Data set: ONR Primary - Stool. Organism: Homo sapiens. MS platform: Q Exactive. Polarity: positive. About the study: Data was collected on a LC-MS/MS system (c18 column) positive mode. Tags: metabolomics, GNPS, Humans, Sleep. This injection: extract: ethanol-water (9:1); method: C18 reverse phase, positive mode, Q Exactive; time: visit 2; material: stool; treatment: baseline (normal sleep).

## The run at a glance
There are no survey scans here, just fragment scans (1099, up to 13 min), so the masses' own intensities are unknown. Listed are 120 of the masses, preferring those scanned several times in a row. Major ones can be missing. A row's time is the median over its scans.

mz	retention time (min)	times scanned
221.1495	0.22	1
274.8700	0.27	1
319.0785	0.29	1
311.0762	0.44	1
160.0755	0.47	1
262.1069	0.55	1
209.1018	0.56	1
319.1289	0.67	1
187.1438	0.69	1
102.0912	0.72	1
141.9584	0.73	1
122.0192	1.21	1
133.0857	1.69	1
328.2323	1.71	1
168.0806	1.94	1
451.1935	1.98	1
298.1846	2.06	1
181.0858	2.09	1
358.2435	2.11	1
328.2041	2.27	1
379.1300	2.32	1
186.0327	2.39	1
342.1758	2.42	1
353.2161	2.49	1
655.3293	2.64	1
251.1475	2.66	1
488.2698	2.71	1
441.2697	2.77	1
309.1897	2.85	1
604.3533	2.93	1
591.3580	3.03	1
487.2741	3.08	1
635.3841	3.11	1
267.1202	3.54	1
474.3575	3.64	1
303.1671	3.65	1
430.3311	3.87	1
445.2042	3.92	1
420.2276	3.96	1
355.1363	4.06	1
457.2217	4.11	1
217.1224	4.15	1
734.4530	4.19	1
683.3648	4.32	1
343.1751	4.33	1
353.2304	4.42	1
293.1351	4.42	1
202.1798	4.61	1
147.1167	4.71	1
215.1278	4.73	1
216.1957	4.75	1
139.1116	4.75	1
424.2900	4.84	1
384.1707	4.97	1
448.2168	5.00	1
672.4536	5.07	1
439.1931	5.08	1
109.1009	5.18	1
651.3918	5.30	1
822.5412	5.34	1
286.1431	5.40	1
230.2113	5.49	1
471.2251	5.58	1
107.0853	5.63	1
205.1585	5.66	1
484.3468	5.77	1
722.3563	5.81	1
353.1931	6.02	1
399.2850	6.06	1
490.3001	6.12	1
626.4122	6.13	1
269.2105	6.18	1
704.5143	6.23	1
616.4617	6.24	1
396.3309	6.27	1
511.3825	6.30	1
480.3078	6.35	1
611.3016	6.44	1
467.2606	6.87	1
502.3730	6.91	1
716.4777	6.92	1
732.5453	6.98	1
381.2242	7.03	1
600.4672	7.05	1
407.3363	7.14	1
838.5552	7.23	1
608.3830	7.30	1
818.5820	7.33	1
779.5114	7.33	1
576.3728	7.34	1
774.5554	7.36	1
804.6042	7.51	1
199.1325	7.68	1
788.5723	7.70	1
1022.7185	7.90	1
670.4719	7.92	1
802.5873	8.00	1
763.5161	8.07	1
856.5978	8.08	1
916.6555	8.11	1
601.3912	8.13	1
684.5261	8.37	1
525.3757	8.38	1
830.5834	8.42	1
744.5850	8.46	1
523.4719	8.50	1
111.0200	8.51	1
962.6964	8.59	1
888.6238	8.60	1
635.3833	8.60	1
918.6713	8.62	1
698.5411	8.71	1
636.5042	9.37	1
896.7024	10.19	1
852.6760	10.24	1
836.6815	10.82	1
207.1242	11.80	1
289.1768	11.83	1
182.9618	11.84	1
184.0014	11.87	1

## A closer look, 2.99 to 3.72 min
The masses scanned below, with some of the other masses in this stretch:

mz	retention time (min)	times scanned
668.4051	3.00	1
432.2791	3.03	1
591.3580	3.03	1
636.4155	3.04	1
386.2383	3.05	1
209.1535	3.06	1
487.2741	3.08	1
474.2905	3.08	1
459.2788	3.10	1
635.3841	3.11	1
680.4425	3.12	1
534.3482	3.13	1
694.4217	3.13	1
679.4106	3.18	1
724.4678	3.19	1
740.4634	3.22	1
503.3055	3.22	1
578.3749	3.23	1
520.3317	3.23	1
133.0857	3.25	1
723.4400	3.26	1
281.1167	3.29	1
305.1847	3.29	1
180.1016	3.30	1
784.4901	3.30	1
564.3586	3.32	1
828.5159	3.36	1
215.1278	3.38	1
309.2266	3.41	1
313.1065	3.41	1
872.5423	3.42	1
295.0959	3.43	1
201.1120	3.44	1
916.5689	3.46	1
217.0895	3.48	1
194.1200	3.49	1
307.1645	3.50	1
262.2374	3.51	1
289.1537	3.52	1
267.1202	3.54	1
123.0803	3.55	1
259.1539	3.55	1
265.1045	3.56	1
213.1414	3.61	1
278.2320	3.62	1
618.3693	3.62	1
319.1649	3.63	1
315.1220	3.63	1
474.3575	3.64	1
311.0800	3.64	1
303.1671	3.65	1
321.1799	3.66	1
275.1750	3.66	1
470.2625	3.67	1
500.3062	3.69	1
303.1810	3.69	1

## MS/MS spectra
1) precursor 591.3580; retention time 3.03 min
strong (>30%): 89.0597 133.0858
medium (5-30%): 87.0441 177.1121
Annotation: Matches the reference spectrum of HO-PEG13-OH. Formula C26H54O14, ion [M+H]+, structure C(COCCOCCOCCOCCO)OCCOCCOCCOCCOCCOCCOCCOCCO.
Peak assignments:
- m/z 177.1121 C8H17O4+ (piece *CCOCCOCCOCCO)
- m/z 89.0597 C4H9O2+ (piece *CCOCCO)
- m/z 87.0441 C4H7O2+

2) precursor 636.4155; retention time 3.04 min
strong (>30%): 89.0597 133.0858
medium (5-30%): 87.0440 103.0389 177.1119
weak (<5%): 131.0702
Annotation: Ion C28H62NO14+, likely [M+NH4]+ of C28H58O14; structure open. Estimated probability 0.94. Likely class: Organooxygen compounds.
Peak assignments:
- m/z 177.1119 C8H17O4+
- m/z 131.0702 C6H11O3+
- m/z 103.0389 C4H7O3+
- m/z 89.0597 C4H9O2+
- m/z 87.0440 C4H7O2+
Candidates for C28H58O14 [M+NH4]+, with the chance of each:
- CCOCCOCCOCCOCCOCCOCCOCCOCCOCCOCCOCCOCCOCCO 19%
- OCCOCCOCCOCCOCCOCCOCCCCOCCOCCOCCOCCOCCOCCO (in silico) 13%
- not listed 68%

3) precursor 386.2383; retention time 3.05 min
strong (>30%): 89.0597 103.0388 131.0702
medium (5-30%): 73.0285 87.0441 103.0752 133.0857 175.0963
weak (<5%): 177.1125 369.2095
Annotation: Ion C16H36NO9+, likely [M+NH4]+ of C16H32O9; structure open. Estimated probability 0.98. Likely class: Carboxylic acids and derivatives.
Peak assignments:
- m/z 177.1125 C8H17O4+
- m/z 175.0963 C8H15O4+
- m/z 131.0702 C6H11O3+
- m/z 103.0752 C5H11O2+
- m/z 103.0388 C4H7O3+
- m/z 89.0597 C4H9O2+
- m/z 87.0441 C4H7O2+
- m/z 73.0285 C3H5O2+
Candidates for C16H32O9 [M+NH4]+, with the chance of each:
- CCOC(=O)COCCOCCOCCOCCOCCOCCO 49%
- OCCOCCOC=COCCOCCOCCOCCOCCO (in silico) 3%
- not listed 48%

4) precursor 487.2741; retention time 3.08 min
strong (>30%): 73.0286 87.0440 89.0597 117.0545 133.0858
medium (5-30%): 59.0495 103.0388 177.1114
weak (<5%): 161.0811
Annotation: Tentative composition C21H43O12+. Estimated probability 0.54.
Peak assignments:
- m/z 177.1114 C8H17O4+
- m/z 161.0811 C7H13O4+
- m/z 117.0545 C5H9O3+
- m/z 103.0388 C4H7O3+
- m/z 89.0597 C4H9O2+
- m/z 87.0440 C4H7O2+
- m/z 73.0286 C3H5O2+
- m/z 59.0495 C3H7O+
Candidates for C21H42O12 [M+H]+, with the chance of each:
- O=COCCOCCOCCOCCOCCOCCOCCOCCOCCOCCO (in silico) 14%
- not listed 86%

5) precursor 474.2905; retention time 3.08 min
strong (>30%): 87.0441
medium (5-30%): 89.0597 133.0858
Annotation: Ion C20H44NO11+, likely [M+NH4]+ of C20H40O11; structure open. Estimated probability 1.00. Likely class: Organooxygen compounds.
Peak assignments:
- m/z 89.0597 C4H9O2+
- m/z 87.0441 C4H7O2+
Candidates for C20H40O11 [M+NH4]+, with the chance of each:
- CC(=O)OCCOCCOCCOCCOCCOCCOCCOCCOCCO (in silico) 23%
- not listed 77%

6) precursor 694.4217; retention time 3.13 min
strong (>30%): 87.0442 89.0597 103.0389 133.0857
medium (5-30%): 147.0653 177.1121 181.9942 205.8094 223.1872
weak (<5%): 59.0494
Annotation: Ion C30H64NO16+, likely [M+NH4]+ of C30H60O16; structure open. Estimated probability 0.96. Likely class: Carboxylic acids and derivatives.
Peak assignments:
- m/z 177.1121 C8H17O4+
- m/z 147.0653 C6H11O4+
- m/z 103.0389 C4H7O3+
- m/z 89.0597 C4H9O2+
- m/z 87.0442 C4H7O2+
- m/z 59.0494 C3H7O+
Candidates for C30H60O16 [M+NH4]+, with the chance of each:
- CCOC(=O)COCCOCCOCCOCCOCCOCCOCCOCCOCCOCCOCCOCCOCCO (in silico) 11%
- COCCOCCOCCOCCOCCOCCOCCOCCOCCOCCOCCOCCOCCOCC(=O)OC 4%
- not listed 85%

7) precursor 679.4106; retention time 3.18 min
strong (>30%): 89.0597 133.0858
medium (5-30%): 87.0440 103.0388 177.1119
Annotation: Ion formula C30H63O16+; adduct and structure open. Estimated probability 0.98. Likely class: Organooxygen compounds.
Peak assignments:
- m/z 177.1119 C8H17O4+
- m/z 103.0388 C4H7O3+
- m/z 89.0597 C4H9O2+
- m/z 87.0440 C4H7O2+

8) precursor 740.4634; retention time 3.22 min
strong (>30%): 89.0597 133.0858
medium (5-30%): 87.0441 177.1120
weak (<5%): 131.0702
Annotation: Tentatively HO-PEG16-OH, OCCOCCOCCOCCOCCOCCOCCOCCOCCOCCOCCOCCOCCOCCOCCOCCO (C32H66O17, [M+NH4]+). Estimated probability 0.50. Likely class: Organooxygen compounds.
Peak assignments:
- m/z 177.1120 C8H17O4+
- m/z 131.0702 C6H11O3+
- m/z 89.0597 C4H9O2+
- m/z 87.0441 C4H7O2+
Candidates for C32H66O17 [M+NH4]+, with the chance of each:
- HO-PEG16-OH, OCCOCCOCCOCCOCCOCCOCCOCCOCCOCCOCCOCCOCCOCCOCCOCCO 50%
- not listed 50%

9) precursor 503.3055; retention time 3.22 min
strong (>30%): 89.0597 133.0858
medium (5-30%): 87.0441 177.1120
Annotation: Level 2: undecaethylene glycol | C22H46O12 | [M+H]+ | OCCOCCOCCOCCOCCOCCOCCOCCOCCOCCOCCO. Compound class: Organic oxygen compounds > Organooxygen compounds.
Peak assignments:
- m/z 177.1120 C8H17O4+ (piece *CCOCCOCCOCCO)
- m/z 89.0597 C4H9O2+ (piece *CCOCCO)
- m/z 87.0441 C4H7O2+

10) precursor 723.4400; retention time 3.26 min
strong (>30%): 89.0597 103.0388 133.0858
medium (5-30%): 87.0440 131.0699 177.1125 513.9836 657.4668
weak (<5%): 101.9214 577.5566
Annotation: Tentatively HO-PEG16-OH, OCCOCCOCCOCCOCCOCCOCCOCCOCCOCCOCCOCCOCCOCCOCCOCCO (C32H66O17, [M+H]+). Estimated probability 0.61. Likely class: Organooxygen compounds.
Peak assignments:
- m/z 177.1125 C8H17O4+
- m/z 131.0699 C6H11O3+
- m/z 103.0388 C4H7O3+
- m/z 89.0597 C4H9O2+
- m/z 87.0440 C4H7O2+
Candidates for C32H66O17 [M+H]+, with the chance of each:
- HO-PEG16-OH, OCCOCCOCCOCCOCCOCCOCCOCCOCCOCCOCCOCCOCCOCCOCCOCCO 61%
- not listed 39%

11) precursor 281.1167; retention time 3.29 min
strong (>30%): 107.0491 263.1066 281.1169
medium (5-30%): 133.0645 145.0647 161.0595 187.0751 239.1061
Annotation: Ion formula C18H17O3+; adduct and structure open. Estimated probability 1.00.
Peak assignments:
- m/z 281.1169 precursor
- m/z 263.1066 C18H15O2+ (loss of H2O)
- m/z 239.1061 C16H15O2+ (loss of C2H2O)
- m/z 187.0751 C12H11O2+ (loss of C6H6O)
- m/z 161.0595 C10H9O2+
- m/z 145.0647 C10H9O+
- m/z 133.0645 C9H9O+
- m/z 107.0491 C7H7O+

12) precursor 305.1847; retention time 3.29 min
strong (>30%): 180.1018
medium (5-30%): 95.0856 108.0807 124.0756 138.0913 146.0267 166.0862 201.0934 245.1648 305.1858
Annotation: Ion formula C17H25N2O3+; adduct and structure open. Estimated probability 0.98.
Peak assignments:
- m/z 305.1858 precursor
- m/z 245.1648 C15H21N2O+ (loss of C2H4O2)
- m/z 180.1018 C10H14NO2+
- m/z 166.0862 C9H12NO2+
- m/z 138.0913 C8H12NO+
- m/z 124.0756 C7H10NO+
- m/z 108.0807 C7H10N+
- m/z 95.0856 C7H11+

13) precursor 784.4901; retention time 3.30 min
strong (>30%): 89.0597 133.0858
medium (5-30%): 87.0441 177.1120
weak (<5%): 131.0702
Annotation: [M+NH4]+ of C34H70O18, probably HO-PEG17-OH, OCCOCCOCCOCCOCCOCCOCCOCCOCCOCCOCCOCCOCCOCCOCCOCCOCCO. Estimated probability 0.87. Likely class: Organooxygen compounds.
Peak assignments:
- m/z 177.1120 C8H17O4+ (piece *CCOCCOCCOCCO)
- m/z 131.0702 C6H11O3+
- m/z 89.0597 C4H9O2+ (piece *CCOCCO)
- m/z 87.0441 C4H7O2+
Candidates for C34H70O18 [M+NH4]+, with the chance of each:
- HO-PEG17-OH, OCCOCCOCCOCCOCCOCCOCCOCCOCCOCCOCCOCCOCCOCCOCCOCCOCCO 87%
- not listed 13%

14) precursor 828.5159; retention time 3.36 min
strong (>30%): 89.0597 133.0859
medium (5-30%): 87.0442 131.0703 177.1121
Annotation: [M+NH4]+ of C36H74O19, probably OCCOCCOCCOCCOCCOCCOCCOCCOCCOCCOCCOCCOCCOCCOCCOCCOCCOCCO. Estimated probability 0.70. Likely class: Organooxygen compounds.
Peak assignments:
- m/z 177.1121 C8H17O4+ (piece *CCOCCOCCOCCO)
- m/z 131.0703 C6H11O3+
- m/z 89.0597 C4H9O2+ (piece *CCOCCO)
- m/z 87.0442 C4H7O2+
Candidates for C36H74O19 [M+NH4]+, with the chance of each:
- OCCOCCOCCOCCOCCOCCOCCOCCOCCOCCOCCOCCOCCOCCOCCOCCOCCOCCO 70%
- not listed 30%

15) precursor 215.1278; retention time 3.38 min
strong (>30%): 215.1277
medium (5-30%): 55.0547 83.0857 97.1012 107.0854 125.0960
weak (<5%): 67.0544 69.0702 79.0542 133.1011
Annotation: Ion formula C11H19O4+; adduct and structure open. Estimated probability 1.00.
Peak assignments:
- m/z 215.1277 precursor
- m/z 125.0960 C8H13O+ (loss of C3H6O3)
- m/z 107.0854 C8H11+
- m/z 97.1012 C7H13+
- m/z 83.0857 C6H11+
- m/z 79.0542 C6H7+
- m/z 69.0702 C5H9+
- m/z 67.0544 C5H7+
- m/z 55.0547 C4H7+

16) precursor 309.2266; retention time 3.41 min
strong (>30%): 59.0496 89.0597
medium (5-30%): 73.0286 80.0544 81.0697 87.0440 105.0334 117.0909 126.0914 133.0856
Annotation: Ion C15H33O6+, likely [M+H]+ of C15H32O6; structure open. Estimated probability 0.94. Likely class: Organooxygen compounds.
Peak assignments:
- m/z 117.0909 C6H13O2+
- m/z 105.0334 C7H5O+
- m/z 89.0597 C4H9O2+
- m/z 87.0440 C4H7O2+
- m/z 81.0697 C6H9+
- m/z 73.0286 C3H5O2+
- m/z 59.0496 C3H7O+
Candidates for C15H32O6 [M+H]+, with the chance of each:
- PPG (5), CC(O)COC(C)COC(C)COC(C)COC(C)CO 26%
- OCCCOCCCOCCCOCCCOCCCO 11%
- CC(O)COCC(C)OC(C)COCC(C)OC(C)CO 5%
- 1,2,3-Tris((1-ethoxy)ethoxy)propane, CCOC(C)OCC(COC(C)OCC)OC(C)OCC 4%
- CC(O)COC(C)COCC(C)OCC(C)OCC(C)O 3%
- not listed 51%

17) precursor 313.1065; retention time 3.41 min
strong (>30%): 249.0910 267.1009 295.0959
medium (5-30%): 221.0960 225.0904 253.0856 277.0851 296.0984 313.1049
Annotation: Ion C18H17O5+, likely [M+H]+ of C18H16O5; structure open. Estimated probability 0.89.
Peak assignments:
- m/z 313.1049 precursor
- m/z 295.0959 C18H15O4+ (loss of H2O)
- m/z 277.0851 C18H13O3+ (loss of 2 H2O)
- m/z 267.1009 C17H15O3+ (loss of CH2O2)
- m/z 253.0856 C16H13O3+ (loss of C2H4O2)
- m/z 249.0910 C17H13O2+ (loss of CH2O2 + H2O)
- m/z 225.0904 C15H13O2+ (loss of C3H4O3)
- m/z 221.0960 C16H13O+ (loss of C2H4O4)

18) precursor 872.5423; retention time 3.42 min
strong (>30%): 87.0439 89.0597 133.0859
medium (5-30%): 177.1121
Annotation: [M+NH4]+ of C38H78O20, probably OCCOCCOCCOCCOCCOCCOCCOCCOCCOCCOCCOCCOCCOCCOCCOCCOCCOCCOCCO. Estimated probability 0.73. Likely class: Organooxygen compounds.
Peak assignments:
- m/z 177.1121 C8H17O4+ (piece *CCOCCOCCOCCO)
- m/z 89.0597 C4H9O2+ (piece *CCOCCO)
- m/z 87.0439 C4H7O2+
Candidates for C38H78O20 [M+NH4]+, with the chance of each:
- OCCOCCOCCOCCOCCOCCOCCOCCOCCOCCOCCOCCOCCOCCOCCOCCOCCOCCOCCO 73%
- not listed 27%

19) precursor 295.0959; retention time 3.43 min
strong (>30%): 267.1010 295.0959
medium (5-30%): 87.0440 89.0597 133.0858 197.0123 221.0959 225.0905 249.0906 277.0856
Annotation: Comes out with scan 17, and the two masses fit one molecule, C18H16O5, as [M+H]+ there and [M+H-H2O]+ here. The ion is then C18H15O4+.
Peak assignments:
- m/z 295.0959 precursor
- m/z 277.0856 C18H13O3+ (loss of H2O)
- m/z 267.1010 C17H15O3+ (loss of CO)
- m/z 249.0906 C17H13O2+ (loss of CH2O2)
- m/z 225.0905 C15H13O2+ (loss of C3H2O2)
- m/z 221.0959 C16H13O+ (loss of C2H2O3)
- m/z 87.0440 C4H7O2+

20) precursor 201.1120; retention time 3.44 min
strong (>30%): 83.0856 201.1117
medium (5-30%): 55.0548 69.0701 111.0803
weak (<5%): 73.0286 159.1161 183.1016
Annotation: Ion formula C10H17O4+; adduct and structure open. Estimated probability 1.00.
Peak assignments:
- m/z 201.1117 precursor
- m/z 183.1016 C10H15O3+ (loss of H2O)
- m/z 111.0803 C7H11O+ (loss of C3H6O3)
- m/z 83.0856 C6H11+
- m/z 73.0286 C3H5O2+
- m/z 69.0701 C5H9+
- m/z 55.0548 C4H7+

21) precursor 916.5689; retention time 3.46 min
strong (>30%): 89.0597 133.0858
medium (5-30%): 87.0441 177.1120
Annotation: [M+NH4]+ of C40H82O21, probably OCCOCCOCCOCCOCCOCCOCCOCCOCCOCCOCCOCCOCCOCCOCCOCCOCCOCCOCCOCCO. Estimated probability 0.77. Likely class: Organooxygen compounds.
Peak assignments:
- m/z 177.1120 C8H17O4+ (piece *CCOCCOCCOCCO)
- m/z 89.0597 C4H9O2+ (piece *CCOCCO)
- m/z 87.0441 C4H7O2+
Candidates for C40H82O21 [M+NH4]+, with the chance of each:
- OCCOCCOCCOCCOCCOCCOCCOCCOCCOCCOCCOCCOCCOCCOCCOCCOCCOCCOCCOCCO 77%
- not listed 23%

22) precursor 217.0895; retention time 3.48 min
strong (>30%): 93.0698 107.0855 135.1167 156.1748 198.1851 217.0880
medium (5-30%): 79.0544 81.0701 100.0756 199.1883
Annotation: Fragments with one fitting formula: 135.1167 C10H15+, 107.0855 C8H11+, 93.0698 C7H9+, 81.0701 C6H9+, 79.0544 C6H7+. No confident formula. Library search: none.

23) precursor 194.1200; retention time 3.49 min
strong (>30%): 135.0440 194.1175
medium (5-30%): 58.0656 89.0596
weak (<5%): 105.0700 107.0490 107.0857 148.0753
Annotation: Ion C11H16NO2+, likely [M+H]+ of C11H15NO2; structure open. Estimated probability 0.82.
Peak assignments:
- m/z 194.1175 precursor
- m/z 148.0753 C9H10NO+ (loss of C2H6O)
- m/z 135.0440 C8H7O2+ (loss of C3H9N)
- m/z 107.0857 C8H11+ (loss of C3H5NO2)
- m/z 107.0490 C7H7O+ (loss of C4H9NO)
- m/z 105.0700 C8H9+ (loss of C3H7NO2)
- m/z 58.0656 C3H8N+
Candidates for C11H15NO2 [M+H]+, with the chance of each:
- Butyl 4-aminobenzoate, CCCCOC(=O)c1ccc(N)cc1 20%
- pentyl pyridine-4-carboxylate, CCCCCOC(=O)c1ccncc1 4%
- not listed 76%

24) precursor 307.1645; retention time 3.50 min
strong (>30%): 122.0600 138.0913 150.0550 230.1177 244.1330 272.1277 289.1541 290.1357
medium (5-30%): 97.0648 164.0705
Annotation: Ion formula C16H23N2O4+; adduct and structure open. Estimated probability 0.98.
Peak assignments:
- m/z 289.1541 C16H21N2O3+ (loss of H2O)
- m/z 272.1277 C16H18NO3+ (loss of H2O + NH3)
- m/z 244.1330 C15H18NO2+ (loss of CH5NO2)
- m/z 230.1177 C14H16NO2+ (loss of C2H7NO2)
- m/z 164.0705 C9H10NO2+
- m/z 150.0550 C8H8NO2+
- m/z 138.0913 C8H12NO+
- m/z 122.0600 C7H8NO+
- m/z 97.0648 C6H9O+

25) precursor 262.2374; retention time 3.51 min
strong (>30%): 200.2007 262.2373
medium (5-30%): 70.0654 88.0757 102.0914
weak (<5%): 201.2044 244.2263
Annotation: [M+H]+ of C14H31NO3, probably 2-[2-(2-hydroxyethoxy)ethyl-octylamino]ethanol, CCCCCCCCN(CCO)CCOCCO. Estimated probability 0.70. Likely class: Organonitrogen compounds.
Peak assignments:
- m/z 262.2373 precursor
- m/z 244.2263 C14H30NO2+ (loss of H2O)
- m/z 200.2007 C12H26NO+ (piece *CCN(CCO)CCCCCCCC)
- m/z 102.0914 C5H12NO+
- m/z 88.0757 C4H10NO+
- m/z 70.0654 C4H8N+
Candidates for C14H31NO3 [M+H]+, with the chance of each:
- 2-[2-(2-hydroxyethoxy)ethyl-octylamino]ethanol, CCCCCCCCN(CCO)CCOCCO 70%
- not listed 30%

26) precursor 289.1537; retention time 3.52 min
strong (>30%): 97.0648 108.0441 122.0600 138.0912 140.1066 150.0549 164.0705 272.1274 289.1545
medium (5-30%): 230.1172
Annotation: Ion formula C16H21N2O3+; adduct and structure open. Estimated probability 0.99.
Peak assignments:
- m/z 289.1545 precursor
- m/z 272.1274 C16H18NO3+ (loss of NH3)
- m/z 230.1172 C14H16NO2+ (loss of C2H5NO)
- m/z 164.0705 C9H10NO2+
- m/z 150.0549 C8H8NO2+
- m/z 140.1066 C8H14NO+
- m/z 138.0912 C8H12NO+
- m/z 122.0600 C7H8NO+
- m/z 108.0441 C6H6NO+
- m/z 97.0648 C6H9O+

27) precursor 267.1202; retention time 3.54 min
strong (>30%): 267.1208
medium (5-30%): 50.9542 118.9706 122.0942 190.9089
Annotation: Tentative composition C12H20NaO5+. This scan alone may not settle the call.

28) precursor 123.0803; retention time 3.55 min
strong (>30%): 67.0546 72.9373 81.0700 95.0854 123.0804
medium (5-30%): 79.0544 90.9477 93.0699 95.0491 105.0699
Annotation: Ion C8H11O+, likely [M+H]+ of C8H10O; structure open. Estimated probability 0.83.
Peak assignments:
- m/z 123.0804 precursor
- m/z 105.0699 C8H9+ (loss of H2O)
- m/z 95.0854 C7H11+ (loss of CO)
- m/z 95.0491 C6H7O+ (loss of C2H4)
- m/z 93.0699 C7H9+ (loss of CH2O)
- m/z 81.0700 C6H9+ (loss of C2H2O)
- m/z 79.0544 C6H7+ (loss of C2H4O)
- m/z 67.0546 C5H7+ (loss of C3H4O)
Candidates for C8H10O [M+H]+, with the chance of each:
- 2-Methylbenzyl alcohol, Cc1ccccc1CO 4%
- 3-methylbenzyl alcohol, Cc1cccc(CO)c1 4%
- 4-Ethylphenol, CCc1ccc(O)cc1 4%
- 1-Phenylethanol, CC(O)c1ccccc1 4%
- 4-Methylbenzyl alcohol, Cc1ccc(CO)cc1 3%
- not listed 81%

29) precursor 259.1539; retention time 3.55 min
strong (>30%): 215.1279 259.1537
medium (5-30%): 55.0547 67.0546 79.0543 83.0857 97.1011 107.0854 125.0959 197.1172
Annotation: Tentatively 1,4,7-trioxacyclohexadecane-8,16-dione, O=C1CCCCCCCC(=O)OCCOCCO1 (C13H22O5, [M+H]+). Estimated probability 0.54.
Peak assignments:
- m/z 259.1537 precursor
- m/z 215.1279 C11H19O4+ (loss of C2H4O)
- m/z 197.1172 C11H17O3+ (loss of C2H6O2)
- m/z 125.0959 C8H13O+
- m/z 107.0854 C8H11+
- m/z 97.1011 C7H13+
- m/z 83.0857 C6H11+
- m/z 79.0543 C6H7+
- m/z 67.0546 C5H7+
- m/z 55.0547 C4H7+
Candidates, with the chance of each:
- 1,4,7-trioxacyclohexadecane-8,16-dione, O=C1CCCCCCCC(=O)OCCOCCO1 as [M+H]+ 54%
- 9-[2-(2-hydroxyethoxy)ethoxy]-9-oxononanoic acid, O=C(O)CCCCCCCC(=O)OCCOCCO as [M+H-H2O]+ 5%
- bis(2-hydroxyethyl) nonanedioate, O=C(CCCCCCCC(=O)OCCO)OCCO as [M+H-H2O]+ 4%
- not listed 37%

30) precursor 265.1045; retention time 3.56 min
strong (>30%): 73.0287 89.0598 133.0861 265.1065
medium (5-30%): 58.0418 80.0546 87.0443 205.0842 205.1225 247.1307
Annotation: Tentative composition C12H18NaO5+. Estimated probability 0.60.
Peak assignments:
- m/z 265.1065 precursor
- m/z 205.0842 C10H14NaO3+ (loss of C2H4O2)
- m/z 89.0598 C4H9O2+
- m/z 87.0443 C4H7O2+
- m/z 73.0287 C3H5O2+

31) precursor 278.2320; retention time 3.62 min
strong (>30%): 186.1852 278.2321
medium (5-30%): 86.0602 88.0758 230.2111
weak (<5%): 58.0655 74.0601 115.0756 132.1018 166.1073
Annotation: Ion C14H32NO4+, likely [M+H]+ of C14H31NO4; structure open. Estimated probability 0.92. Likely class: Organonitrogen compounds.
Peak assignments:
- m/z 278.2321 precursor
- m/z 230.2111 C13H28NO2+ (loss of CH4O2)
- m/z 186.1852 C11H24NO+ (loss of C3H8O3)
- m/z 166.1073 C6H16NO4+
- m/z 132.1018 C6H14NO2+
- m/z 115.0756 C6H11O2+
- m/z 88.0758 C4H10NO+
- m/z 86.0602 C4H8NO+
- m/z 74.0601 C3H8NO+
- m/z 58.0655 C3H8N+
Candidates for C14H31NO4 [M+H]+, with the chance of each:
- CCCCCCCC[N+]([O-])(CCO)CCOCCO (in silico) 18%
- 3-[2,3-dihydroxypropyl(octyl)amino]propane-1,2-diol, CCCCCCCCN(CC(O)CO)CC(O)CO 4%
- not listed 78%

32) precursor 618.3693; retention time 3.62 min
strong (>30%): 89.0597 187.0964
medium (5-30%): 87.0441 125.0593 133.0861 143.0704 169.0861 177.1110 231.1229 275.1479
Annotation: Ion C27H56NO14+, likely [M+NH4]+ of C27H52O14; structure open. Estimated probability 0.96.
Peak assignments:
- m/z 275.1479 C13H23O6+
- m/z 231.1229 C11H19O5+
- m/z 187.0964 C9H15O4+
- m/z 169.0861 C9H13O3+
- m/z 143.0704 C7H11O3+
- m/z 125.0593 C7H9O2+
- m/z 89.0597 C4H9O2+
- m/z 87.0441 C4H7O2+
Candidates for C27H52O14 [M+NH4]+, with the chance of each:
- O=C(O)CCCCCC(=O)OCCOCCOCCOCCOCCOCCOCCOCCOCCOCCO (in silico) 16%
- not listed 84%

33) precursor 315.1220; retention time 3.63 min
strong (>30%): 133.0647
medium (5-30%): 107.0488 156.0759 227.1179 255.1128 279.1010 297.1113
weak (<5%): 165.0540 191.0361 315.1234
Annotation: Ion C18H19O5+, likely [M+H]+ of C18H18O5; structure open. Estimated probability 0.93. Likely class: Furanoid lignans.
Peak assignments:
- m/z 315.1234 precursor
- m/z 297.1113 C18H17O4+ (loss of H2O)
- m/z 279.1010 C18H15O3+ (loss of 2 H2O)
- m/z 165.0540 C9H9O3+
- m/z 133.0647 C9H9O+
- m/z 107.0488 C7H7O+
Candidates for C18H18O5 [M+H]+, with the chance of each:
- 5-Hydroxyenterolactone, O=C1OCC(Cc2cccc(O)c2)C1Cc1cc(O)cc(O)c1 26%
- 4'-Hydroxyenterolactone, O=C1OCC(Cc2ccc(O)c(O)c2)C1Cc1cccc(O)c1 10%
- 4-Hydroxyenterolactone, O=C1OCC(Cc2cccc(O)c2)C1Cc1ccc(O)c(O)c1 8%
- 6'-Hydroxyenterolactone, O=C1OCC(Cc2cc(O)ccc2O)C1Cc1cccc(O)c1 4%
- 6-Hydroxyenterolactone, O=C1OCC(Cc2cccc(O)c2)C1Cc1cc(O)ccc1O 4%
- not listed 48%

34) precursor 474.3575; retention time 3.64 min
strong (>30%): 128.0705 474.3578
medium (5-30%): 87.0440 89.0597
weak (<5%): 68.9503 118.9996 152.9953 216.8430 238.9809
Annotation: Tentative composition C29H48NO4+. Estimated probability 0.74.
Peak assignments:
- m/z 474.3578 precursor
- m/z 128.0705 C6H10NO2+
- m/z 87.0440 C4H7O2+

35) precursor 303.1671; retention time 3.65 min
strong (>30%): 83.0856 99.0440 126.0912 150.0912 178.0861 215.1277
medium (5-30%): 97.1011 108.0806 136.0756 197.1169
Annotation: Fragments with one fitting formula: 150.0912 C9H12NO+, 136.0756 C8H10NO+, 126.0912 C7H12NO+, 108.0806 C7H10N+, 99.0440 C5H7O2+, 97.1011 C7H13+, 83.0856 C6H11+. No confident formula. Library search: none.

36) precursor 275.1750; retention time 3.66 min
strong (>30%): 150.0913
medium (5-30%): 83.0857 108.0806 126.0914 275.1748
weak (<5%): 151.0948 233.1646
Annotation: Tentative composition C16H23N2O2+. Estimated probability 0.73.
Peak assignments:
- m/z 275.1748 precursor
- m/z 233.1646 C14H21N2O+ (loss of C2H2O)
- m/z 150.0913 C9H12NO+
- m/z 126.0914 C7H12NO+
- m/z 108.0806 C7H10N+
- m/z 83.0857 C6H11+

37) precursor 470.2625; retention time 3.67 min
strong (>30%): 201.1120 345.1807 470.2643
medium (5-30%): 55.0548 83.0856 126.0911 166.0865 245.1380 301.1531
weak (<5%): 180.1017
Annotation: Fragments with one fitting formula: 166.0865 C9H12NO2+, 126.0911 C7H12NO+, 83.0856 C6H11+, 55.0548 C4H7+. No confident formula. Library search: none.

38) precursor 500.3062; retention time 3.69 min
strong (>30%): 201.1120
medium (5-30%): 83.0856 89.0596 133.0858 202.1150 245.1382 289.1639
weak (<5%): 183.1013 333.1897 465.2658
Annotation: Ion C22H46NO11+, likely [M+NH4]+ of C22H42O11; structure open. Estimated probability 0.97.
Peak assignments:
- m/z 245.1382 C12H21O5+
- m/z 201.1120 C10H17O4+
- m/z 183.1013 C10H15O3+
- m/z 89.0596 C4H9O2+
- m/z 83.0856 C6H11+

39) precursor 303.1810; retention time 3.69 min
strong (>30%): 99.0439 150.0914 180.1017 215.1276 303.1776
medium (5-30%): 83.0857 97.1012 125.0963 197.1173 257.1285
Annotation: Tentative composition C15H27O6+. Estimated probability 0.62.
Peak assignments:
- m/z 303.1776 precursor
- m/z 215.1276 C11H19O4+ (loss of C4H8O2)
- m/z 197.1173 C11H17O3+
- m/z 125.0963 C8H13O+
- m/z 99.0439 C5H7O2+
- m/z 97.1012 C7H13+
- m/z 83.0857 C6H11+
Candidates for C15H26O6 [M+H]+, with the chance of each:
- O=C1CCCCCCCC(=O)OCCOCCOCCO1 (in silico) 17%
- not listed 83%

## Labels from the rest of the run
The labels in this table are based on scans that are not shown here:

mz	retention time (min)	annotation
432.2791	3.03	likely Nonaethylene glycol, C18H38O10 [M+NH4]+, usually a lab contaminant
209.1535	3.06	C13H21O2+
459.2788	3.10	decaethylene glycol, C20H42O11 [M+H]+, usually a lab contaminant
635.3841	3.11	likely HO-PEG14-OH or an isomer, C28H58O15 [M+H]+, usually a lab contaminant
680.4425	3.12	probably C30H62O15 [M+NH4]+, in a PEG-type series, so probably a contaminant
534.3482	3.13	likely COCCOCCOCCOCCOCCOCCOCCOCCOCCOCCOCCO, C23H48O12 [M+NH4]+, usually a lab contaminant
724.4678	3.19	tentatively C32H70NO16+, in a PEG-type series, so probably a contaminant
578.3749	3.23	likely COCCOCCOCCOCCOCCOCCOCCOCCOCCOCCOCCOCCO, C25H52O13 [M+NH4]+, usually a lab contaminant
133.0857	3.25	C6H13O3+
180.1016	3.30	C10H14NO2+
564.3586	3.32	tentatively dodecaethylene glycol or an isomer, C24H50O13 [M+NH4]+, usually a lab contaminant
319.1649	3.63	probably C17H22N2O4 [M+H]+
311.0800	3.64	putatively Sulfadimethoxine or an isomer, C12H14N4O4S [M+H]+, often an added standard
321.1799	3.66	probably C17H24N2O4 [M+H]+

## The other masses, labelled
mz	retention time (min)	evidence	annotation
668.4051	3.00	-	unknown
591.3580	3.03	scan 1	putatively HO-PEG13-OH, C26H54O14 [M+H]+, usually a lab contaminant
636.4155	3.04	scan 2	probably C28H58O14 [M+NH4]+, in a PEG-type series, so probably a contaminant
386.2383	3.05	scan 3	probably C16H32O9 [M+NH4]+
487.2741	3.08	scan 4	tentatively C21H43O12+
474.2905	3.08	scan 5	probably C20H40O11 [M+NH4]+
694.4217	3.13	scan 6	probably C30H60O16 [M+NH4]+
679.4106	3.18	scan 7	C30H63O16+, in a PEG-type series, so probably a contaminant
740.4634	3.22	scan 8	tentatively HO-PEG16-OH, C32H66O17 [M+NH4]+, usually a lab contaminant
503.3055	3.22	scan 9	putatively undecaethylene glycol, C22H46O12 [M+H]+, usually a lab contaminant
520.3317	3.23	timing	probably [M+NH4]+ of the molecule that gives 503.3055 (putatively undecaethylene glycol), usually a lab contaminant
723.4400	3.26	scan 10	tentatively HO-PEG16-OH, C32H66O17 [M+H]+, usually a lab contaminant
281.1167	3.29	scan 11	C18H17O3+
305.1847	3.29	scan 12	C17H25N2O3+
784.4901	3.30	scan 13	likely HO-PEG17-OH, C34H70O18 [M+NH4]+, usually a lab contaminant
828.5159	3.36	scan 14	likely OCCOCCOCCOCCOCCOCCOCCOCCOCCOCCOCCOCCOCCOCCOCCOCCOCCOCCO, C36H74O19 [M+NH4]+, usually a lab contaminant
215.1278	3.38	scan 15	C11H19O4+, in a PEG-type series, so probably a contaminant
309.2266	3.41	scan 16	probably C15H32O6 [M+H]+
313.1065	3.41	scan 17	probably C18H16O5 [M+H]+
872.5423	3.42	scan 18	likely OCCOCCOCCOCCOCCOCCOCCOCCOCCOCCOCCOCCOCCOCCOCCOCCOCCOCCOCCO, C38H78O20 [M+NH4]+, usually a lab contaminant
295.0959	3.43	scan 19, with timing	probably [M+H-H2O]+ of the molecule that gives 313.1065 (C18H16O5)
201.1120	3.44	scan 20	C10H17O4+
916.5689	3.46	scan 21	likely OCCOCCOCCOCCOCCOCCOCCOCCOCCOCCOCCOCCOCCOCCOCCOCCOCCOCCOCCOCCO, C40H82O21 [M+NH4]+, usually a lab contaminant
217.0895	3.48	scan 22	unknown
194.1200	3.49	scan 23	probably C11H15NO2 [M+H]+
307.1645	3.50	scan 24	C16H23N2O4+
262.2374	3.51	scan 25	likely 2-[2-(2-hydroxyethoxy)ethyl-octylamino]ethanol, C14H31NO3 [M+H]+, usually a lab contaminant
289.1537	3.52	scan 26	C16H21N2O3+
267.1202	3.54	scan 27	tentatively C12H20NaO5+
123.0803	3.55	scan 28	probably C8H10O [M+H]+
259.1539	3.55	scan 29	tentatively 1,4,7-trioxacyclohexadecane-8,16-dione, C13H22O5 [M+H]+, usually a lab contaminant
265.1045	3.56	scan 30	tentatively C12H18NaO5+
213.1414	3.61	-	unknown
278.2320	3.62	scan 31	probably C14H31NO4 [M+H]+
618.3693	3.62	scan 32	probably C27H52O14 [M+NH4]+
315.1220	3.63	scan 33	probably C18H18O5 [M+H]+
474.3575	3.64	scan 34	tentatively C29H48NO4+
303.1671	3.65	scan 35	unknown
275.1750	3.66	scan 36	tentatively C16H23N2O2+
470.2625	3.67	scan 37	unknown
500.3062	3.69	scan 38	probably C22H42O11 [M+NH4]+, in a PEG-type series, so probably a contaminant
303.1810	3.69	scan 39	tentatively C15H27O6+, in a PEG-type series, so probably a contaminant

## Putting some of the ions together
- At 3.22 min, 2 masses probably come from one molecule, putatively undecaethylene glycol (C22H46O12), usually a lab contaminant: 503.3055 [M+H]+ and 520.3317 [M+NH4]+.
- At 3.41 min, 2 masses probably come from one molecule, C18H16O5: 313.1065 [M+H]+ and 295.0959 [M+H-H2O]+.